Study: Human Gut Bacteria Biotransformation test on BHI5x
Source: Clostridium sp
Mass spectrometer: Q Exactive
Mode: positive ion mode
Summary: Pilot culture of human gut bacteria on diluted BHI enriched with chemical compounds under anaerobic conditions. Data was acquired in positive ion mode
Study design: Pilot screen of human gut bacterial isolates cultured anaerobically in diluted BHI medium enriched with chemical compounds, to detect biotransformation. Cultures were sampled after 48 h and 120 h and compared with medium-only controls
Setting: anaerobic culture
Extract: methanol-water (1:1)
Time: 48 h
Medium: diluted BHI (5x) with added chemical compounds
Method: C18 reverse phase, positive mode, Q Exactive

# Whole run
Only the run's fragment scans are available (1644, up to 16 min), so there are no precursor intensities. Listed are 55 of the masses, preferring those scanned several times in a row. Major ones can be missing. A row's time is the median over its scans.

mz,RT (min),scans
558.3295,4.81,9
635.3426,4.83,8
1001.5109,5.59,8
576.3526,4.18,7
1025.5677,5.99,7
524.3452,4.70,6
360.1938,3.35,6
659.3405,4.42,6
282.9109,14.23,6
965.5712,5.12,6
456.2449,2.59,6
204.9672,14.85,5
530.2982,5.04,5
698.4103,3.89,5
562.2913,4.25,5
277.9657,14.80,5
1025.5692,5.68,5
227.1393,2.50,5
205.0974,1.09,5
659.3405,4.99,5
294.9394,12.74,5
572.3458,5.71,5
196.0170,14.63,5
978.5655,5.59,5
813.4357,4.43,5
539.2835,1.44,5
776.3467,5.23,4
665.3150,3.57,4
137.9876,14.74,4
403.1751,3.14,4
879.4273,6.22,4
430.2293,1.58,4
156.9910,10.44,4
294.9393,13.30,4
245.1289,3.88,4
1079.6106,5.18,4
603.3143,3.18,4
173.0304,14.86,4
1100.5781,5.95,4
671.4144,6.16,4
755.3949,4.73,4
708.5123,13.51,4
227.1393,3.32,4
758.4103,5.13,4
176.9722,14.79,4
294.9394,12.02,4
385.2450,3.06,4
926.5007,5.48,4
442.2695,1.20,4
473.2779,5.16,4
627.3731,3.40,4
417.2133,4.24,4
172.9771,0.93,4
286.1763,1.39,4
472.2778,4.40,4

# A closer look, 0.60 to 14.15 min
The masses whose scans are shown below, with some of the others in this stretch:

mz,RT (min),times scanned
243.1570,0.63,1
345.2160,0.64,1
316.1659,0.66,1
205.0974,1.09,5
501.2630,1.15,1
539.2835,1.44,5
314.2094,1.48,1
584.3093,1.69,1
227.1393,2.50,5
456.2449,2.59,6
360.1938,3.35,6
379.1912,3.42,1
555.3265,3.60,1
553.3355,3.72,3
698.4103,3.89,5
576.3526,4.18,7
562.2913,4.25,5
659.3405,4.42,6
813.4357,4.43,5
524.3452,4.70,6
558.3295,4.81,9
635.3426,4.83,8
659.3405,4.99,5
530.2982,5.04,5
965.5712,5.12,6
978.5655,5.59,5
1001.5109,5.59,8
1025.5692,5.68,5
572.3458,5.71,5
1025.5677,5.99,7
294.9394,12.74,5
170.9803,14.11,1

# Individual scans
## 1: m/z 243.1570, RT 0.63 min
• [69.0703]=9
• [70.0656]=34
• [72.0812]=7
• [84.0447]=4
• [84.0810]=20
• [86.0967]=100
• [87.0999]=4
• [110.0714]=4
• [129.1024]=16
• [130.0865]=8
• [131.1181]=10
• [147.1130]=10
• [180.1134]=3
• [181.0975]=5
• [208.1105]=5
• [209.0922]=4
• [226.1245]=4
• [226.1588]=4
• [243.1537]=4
Small ions: 86.0967 C5H12N+, 84.0810 C5H10N+, 72.0812 C4H10N+, 70.0656 C4H8N+. Possible markers: 86.0967 (leucine or isoleucine immonium), 84.0810 (lysine or pipecolate immonium), 70.0656 (proline immonium).

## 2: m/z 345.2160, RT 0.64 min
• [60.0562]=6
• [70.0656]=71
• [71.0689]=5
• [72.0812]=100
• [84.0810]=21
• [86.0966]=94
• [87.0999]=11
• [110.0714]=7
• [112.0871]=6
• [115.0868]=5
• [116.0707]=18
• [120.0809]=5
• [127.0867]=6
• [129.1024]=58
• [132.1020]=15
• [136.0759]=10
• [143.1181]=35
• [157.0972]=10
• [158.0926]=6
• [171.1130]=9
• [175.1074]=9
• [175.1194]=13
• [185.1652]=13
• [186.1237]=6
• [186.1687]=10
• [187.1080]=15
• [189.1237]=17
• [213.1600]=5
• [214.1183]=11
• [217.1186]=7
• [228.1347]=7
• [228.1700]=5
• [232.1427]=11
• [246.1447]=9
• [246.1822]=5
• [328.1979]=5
Small ions: 171.1130 C8H15N2O2+, 157.0972 C7H13N2O2+, 143.1181 C7H15N2O+, 136.0759 C8H10NO+, 132.1020 C6H14NO2+, 129.1024 C6H13N2O+, 127.0867 C6H11N2O+, 120.0809 C8H10N+, 116.0707 C5H10NO2+, 112.0871 C5H10N3+, 110.0714 C5H8N3+, 86.0966 C5H12N+, 84.0810 C5H10N+, 72.0812 C4H10N+, 70.0656 C4H8N+. Possible markers: 86.0966 (leucine or isoleucine immonium), 84.0810 (lysine or pipecolate immonium), 70.0656 (proline immonium).

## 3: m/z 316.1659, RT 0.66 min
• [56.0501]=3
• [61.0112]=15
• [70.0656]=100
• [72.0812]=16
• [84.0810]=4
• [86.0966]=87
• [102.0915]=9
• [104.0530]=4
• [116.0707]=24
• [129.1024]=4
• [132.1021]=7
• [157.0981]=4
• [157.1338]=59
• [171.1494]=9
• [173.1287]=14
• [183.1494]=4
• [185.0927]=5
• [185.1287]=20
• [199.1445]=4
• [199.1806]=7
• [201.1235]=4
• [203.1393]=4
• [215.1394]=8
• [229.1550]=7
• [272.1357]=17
Best ion formula, uncertain: C17H22N3O3+. Estimated probability 0.54.
Peak assignments: 70.0656 C4H8N+ | 72.0812 C4H10N+ | 86.0966 C5H12N+ | 102.0915 C5H12NO+ | 116.0707 C5H10NO2+ | 132.1021 C6H14NO2+ | 157.0981 C7H13N2O2+ | 157.1338 C8H17N2O+ | 173.1287 C8H17N2O2+ | 185.0927 C8H13N2O3+ | 185.1287 C9H17N2O2+

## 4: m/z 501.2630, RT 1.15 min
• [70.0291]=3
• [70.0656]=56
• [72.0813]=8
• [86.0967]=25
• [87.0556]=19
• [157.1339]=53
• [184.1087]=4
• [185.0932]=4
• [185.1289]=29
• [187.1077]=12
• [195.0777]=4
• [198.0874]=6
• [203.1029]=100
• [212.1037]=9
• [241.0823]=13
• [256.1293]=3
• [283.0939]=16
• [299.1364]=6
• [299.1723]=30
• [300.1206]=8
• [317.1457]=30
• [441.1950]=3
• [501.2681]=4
Small ions: 157.1339 C8H17N2O+, 87.0556 C3H7N2O+, 86.0967 C5H12N+, 72.0813 C4H10N+, 70.0656 C4H8N+. Possible markers: 86.0967 (leucine or isoleucine immonium), 70.0656 (proline immonium).

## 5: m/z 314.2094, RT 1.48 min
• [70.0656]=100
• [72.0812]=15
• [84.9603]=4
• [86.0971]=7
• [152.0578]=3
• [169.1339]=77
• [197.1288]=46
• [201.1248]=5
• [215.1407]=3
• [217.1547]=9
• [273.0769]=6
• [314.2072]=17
Likely Pro-Val-Val, CC(C)C(NC(=O)C(NC(=O)C1CCCN1)C(C)C)C(=O)O or a close isomer (C15H27N3O4, [M+H]+). Estimated probability 0.74.
Peak assignments: 70.0656 C4H8N+ | 72.0812 C4H10N+ | 86.0971 C5H12N+ | 169.1339 C9H17N2O+ | 197.1288 C10H17N2O2+ | 217.1547 C10H21N2O3+ (loss of C5H7NO) | 314.2072 precursor

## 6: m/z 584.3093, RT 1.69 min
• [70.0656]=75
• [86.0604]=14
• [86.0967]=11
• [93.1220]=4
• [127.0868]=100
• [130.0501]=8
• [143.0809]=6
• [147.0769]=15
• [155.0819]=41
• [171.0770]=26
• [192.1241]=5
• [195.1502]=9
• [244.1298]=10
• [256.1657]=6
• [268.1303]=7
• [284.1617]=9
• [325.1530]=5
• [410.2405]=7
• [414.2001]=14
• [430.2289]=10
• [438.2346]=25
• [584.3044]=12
Small ions: 171.0770 C7H11N2O3+, 155.0819 C7H11N2O2+, 147.0769 C5H11N2O3+, 130.0501 C5H8NO3+, 127.0868 C6H11N2O+, 86.0967 C5H12N+, 86.0604 C4H8NO+, 70.0656 C4H8N+. Possible markers: 70.0656 (proline immonium).

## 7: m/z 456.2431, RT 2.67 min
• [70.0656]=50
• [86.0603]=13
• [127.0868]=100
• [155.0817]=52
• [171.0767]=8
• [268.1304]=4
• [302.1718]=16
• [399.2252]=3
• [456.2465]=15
Formula candidates: C18H35N5NaO7+, score 0.09. Small ions: 171.0767 C7H11N2O3+, 155.0817 C7H11N2O2+, 127.0868 C6H11N2O+, 86.0603 C4H8NO+, 70.0656 C4H8N+. Possible markers: 70.0656 (proline immonium).

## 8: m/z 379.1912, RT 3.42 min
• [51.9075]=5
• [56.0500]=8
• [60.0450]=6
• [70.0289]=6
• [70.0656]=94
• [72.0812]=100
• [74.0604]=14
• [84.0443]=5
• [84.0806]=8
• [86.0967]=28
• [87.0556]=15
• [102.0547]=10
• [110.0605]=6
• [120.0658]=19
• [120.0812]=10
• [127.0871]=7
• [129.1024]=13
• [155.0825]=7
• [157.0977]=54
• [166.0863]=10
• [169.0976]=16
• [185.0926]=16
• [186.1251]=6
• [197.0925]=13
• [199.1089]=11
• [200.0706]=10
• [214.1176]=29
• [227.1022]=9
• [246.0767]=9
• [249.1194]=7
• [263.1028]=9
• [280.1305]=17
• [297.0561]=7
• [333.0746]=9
Small ions: 169.0976 C8H13N2O2+, 157.0977 C7H13N2O2+, 129.1024 C6H13N2O+, 127.0871 C6H11N2O+, 120.0812 C8H10N+, 120.0658 C4H10NO3+, 110.0605 C6H8NO+, 102.0547 C4H8NO2+, 87.0556 C3H7N2O+, 86.0967 C5H12N+, 84.0806 C5H10N+, 74.0604 C3H8NO+, 72.0812 C4H10N+, 70.0656 C4H8N+, 70.0289 C3H4NO+, 60.0450 C2H6NO+, 56.0500 C3H6N+. Possible markers: 86.0967 (leucine or isoleucine immonium), 70.0656 (proline immonium).

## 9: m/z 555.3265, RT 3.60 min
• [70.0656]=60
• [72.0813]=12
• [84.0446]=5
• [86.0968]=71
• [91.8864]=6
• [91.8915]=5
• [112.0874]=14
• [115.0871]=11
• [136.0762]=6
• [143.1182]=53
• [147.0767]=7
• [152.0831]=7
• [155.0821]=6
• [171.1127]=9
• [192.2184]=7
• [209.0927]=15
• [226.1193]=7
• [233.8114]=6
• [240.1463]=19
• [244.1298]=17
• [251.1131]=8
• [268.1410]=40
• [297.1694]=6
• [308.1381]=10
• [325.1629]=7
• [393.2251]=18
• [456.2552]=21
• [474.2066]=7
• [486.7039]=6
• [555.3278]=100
Small ions: 155.0821 C7H11N2O2+, 147.0767 C5H11N2O3+, 143.1182 C7H15N2O+, 136.0762 C8H10NO+, 115.0871 C5H11N2O+, 112.0874 C5H10N3+, 86.0968 C5H12N+, 84.0446 C4H6NO+, 72.0813 C4H10N+, 70.0656 C4H8N+. Possible markers: 86.0968 (leucine or isoleucine immonium), 70.0656 (proline immonium).

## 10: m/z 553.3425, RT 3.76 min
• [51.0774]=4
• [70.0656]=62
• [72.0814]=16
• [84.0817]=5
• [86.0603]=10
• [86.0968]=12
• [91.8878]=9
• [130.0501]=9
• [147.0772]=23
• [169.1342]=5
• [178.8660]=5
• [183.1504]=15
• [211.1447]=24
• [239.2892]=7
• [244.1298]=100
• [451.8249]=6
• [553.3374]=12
Formula candidates: C28H49N4O5S+, score 0.20. Small ions: 169.1342 C9H17N2O+, 147.0772 C5H11N2O3+, 130.0501 C5H8NO3+, 86.0968 C5H12N+, 86.0603 C4H8NO+, 72.0814 C4H10N+, 70.0656 C4H8N+. Possible markers: 70.0656 (proline immonium).

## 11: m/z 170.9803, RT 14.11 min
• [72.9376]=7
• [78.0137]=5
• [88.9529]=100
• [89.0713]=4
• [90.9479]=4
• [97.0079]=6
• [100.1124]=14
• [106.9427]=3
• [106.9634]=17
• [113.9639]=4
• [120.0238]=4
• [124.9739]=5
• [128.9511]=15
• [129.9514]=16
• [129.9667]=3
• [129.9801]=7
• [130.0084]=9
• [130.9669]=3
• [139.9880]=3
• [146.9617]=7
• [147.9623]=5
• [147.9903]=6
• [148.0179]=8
Likely inorganic or metal-containing ion. Estimated probability 0.80.

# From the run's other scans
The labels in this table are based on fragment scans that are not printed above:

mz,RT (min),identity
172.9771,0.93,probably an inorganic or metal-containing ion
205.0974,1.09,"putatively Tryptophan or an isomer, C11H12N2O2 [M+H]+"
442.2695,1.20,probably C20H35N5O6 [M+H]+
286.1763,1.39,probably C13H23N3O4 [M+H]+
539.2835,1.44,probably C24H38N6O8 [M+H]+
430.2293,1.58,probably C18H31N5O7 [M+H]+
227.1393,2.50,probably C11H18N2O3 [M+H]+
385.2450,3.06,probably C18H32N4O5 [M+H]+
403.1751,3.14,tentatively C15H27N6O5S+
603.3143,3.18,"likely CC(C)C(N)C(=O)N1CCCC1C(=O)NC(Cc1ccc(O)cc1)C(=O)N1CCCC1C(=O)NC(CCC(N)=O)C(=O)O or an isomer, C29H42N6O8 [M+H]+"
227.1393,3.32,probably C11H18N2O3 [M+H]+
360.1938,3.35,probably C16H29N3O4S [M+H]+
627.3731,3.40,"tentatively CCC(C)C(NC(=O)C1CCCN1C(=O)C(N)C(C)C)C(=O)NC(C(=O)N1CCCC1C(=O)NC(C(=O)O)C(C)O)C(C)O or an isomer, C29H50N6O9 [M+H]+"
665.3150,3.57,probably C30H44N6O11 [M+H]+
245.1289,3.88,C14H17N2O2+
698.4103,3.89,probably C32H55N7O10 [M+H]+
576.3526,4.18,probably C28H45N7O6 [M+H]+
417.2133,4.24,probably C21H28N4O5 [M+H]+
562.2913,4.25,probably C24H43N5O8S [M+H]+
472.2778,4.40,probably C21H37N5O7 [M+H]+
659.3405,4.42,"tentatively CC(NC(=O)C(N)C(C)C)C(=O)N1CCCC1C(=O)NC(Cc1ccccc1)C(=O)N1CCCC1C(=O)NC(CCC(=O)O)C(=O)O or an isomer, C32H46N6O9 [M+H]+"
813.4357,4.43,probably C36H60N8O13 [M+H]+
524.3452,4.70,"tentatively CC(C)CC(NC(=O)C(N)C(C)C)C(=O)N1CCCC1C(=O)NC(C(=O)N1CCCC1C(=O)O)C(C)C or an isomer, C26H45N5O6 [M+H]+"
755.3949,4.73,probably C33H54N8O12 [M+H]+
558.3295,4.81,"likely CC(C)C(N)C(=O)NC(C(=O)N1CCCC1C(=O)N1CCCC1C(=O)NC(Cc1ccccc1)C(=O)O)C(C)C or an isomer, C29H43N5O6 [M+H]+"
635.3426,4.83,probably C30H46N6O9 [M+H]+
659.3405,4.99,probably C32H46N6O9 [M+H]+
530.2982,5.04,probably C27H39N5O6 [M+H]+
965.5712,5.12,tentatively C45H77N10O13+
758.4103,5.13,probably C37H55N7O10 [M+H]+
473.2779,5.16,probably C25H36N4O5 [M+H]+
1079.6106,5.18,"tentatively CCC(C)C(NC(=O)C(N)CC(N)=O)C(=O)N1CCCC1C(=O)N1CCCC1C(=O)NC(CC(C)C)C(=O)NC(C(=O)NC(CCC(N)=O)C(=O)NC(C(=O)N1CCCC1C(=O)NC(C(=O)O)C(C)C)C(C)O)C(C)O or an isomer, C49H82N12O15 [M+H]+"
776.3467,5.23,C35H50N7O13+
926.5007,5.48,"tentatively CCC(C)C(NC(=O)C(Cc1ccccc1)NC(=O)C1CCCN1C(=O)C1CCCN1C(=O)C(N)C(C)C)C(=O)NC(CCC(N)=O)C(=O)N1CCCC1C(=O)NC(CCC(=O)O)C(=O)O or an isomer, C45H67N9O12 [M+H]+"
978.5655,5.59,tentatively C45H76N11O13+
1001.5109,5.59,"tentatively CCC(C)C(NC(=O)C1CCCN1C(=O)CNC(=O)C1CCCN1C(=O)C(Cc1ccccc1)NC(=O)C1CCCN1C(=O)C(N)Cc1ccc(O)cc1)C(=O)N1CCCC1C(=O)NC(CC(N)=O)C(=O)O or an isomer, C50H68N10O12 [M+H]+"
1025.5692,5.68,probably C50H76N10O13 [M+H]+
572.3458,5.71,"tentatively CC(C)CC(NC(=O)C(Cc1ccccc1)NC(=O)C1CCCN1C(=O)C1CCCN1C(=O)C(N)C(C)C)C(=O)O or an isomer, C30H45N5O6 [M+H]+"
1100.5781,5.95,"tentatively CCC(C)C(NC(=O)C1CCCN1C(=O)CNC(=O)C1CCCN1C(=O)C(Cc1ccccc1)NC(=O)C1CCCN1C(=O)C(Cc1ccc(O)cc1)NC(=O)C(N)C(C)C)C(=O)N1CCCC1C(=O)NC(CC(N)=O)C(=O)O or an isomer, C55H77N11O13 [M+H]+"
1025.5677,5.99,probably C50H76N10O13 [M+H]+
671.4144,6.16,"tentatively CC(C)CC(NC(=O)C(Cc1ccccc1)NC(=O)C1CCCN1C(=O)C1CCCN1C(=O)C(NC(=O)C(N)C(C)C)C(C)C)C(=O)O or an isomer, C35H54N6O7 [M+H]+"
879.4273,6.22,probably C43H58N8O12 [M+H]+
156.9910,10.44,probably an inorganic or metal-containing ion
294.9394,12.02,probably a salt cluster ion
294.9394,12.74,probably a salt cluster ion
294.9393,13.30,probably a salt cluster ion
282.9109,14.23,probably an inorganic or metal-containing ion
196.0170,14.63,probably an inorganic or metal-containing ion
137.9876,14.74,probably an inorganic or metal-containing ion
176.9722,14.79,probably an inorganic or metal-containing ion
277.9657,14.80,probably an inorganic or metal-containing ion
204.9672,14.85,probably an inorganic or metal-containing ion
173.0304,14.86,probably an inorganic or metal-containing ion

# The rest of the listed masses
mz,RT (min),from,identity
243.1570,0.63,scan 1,no label
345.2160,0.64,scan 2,no label
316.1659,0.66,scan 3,tentatively C17H22N3O3+
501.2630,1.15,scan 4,no label
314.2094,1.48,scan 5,"likely Pro-Val-Val or an isomer, C15H27N3O4 [M+H]+"
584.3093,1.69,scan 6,no label
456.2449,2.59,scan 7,no label
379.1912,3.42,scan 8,no label
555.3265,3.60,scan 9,no label
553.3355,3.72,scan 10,no label
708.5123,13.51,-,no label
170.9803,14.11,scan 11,probably an inorganic or metal-containing ion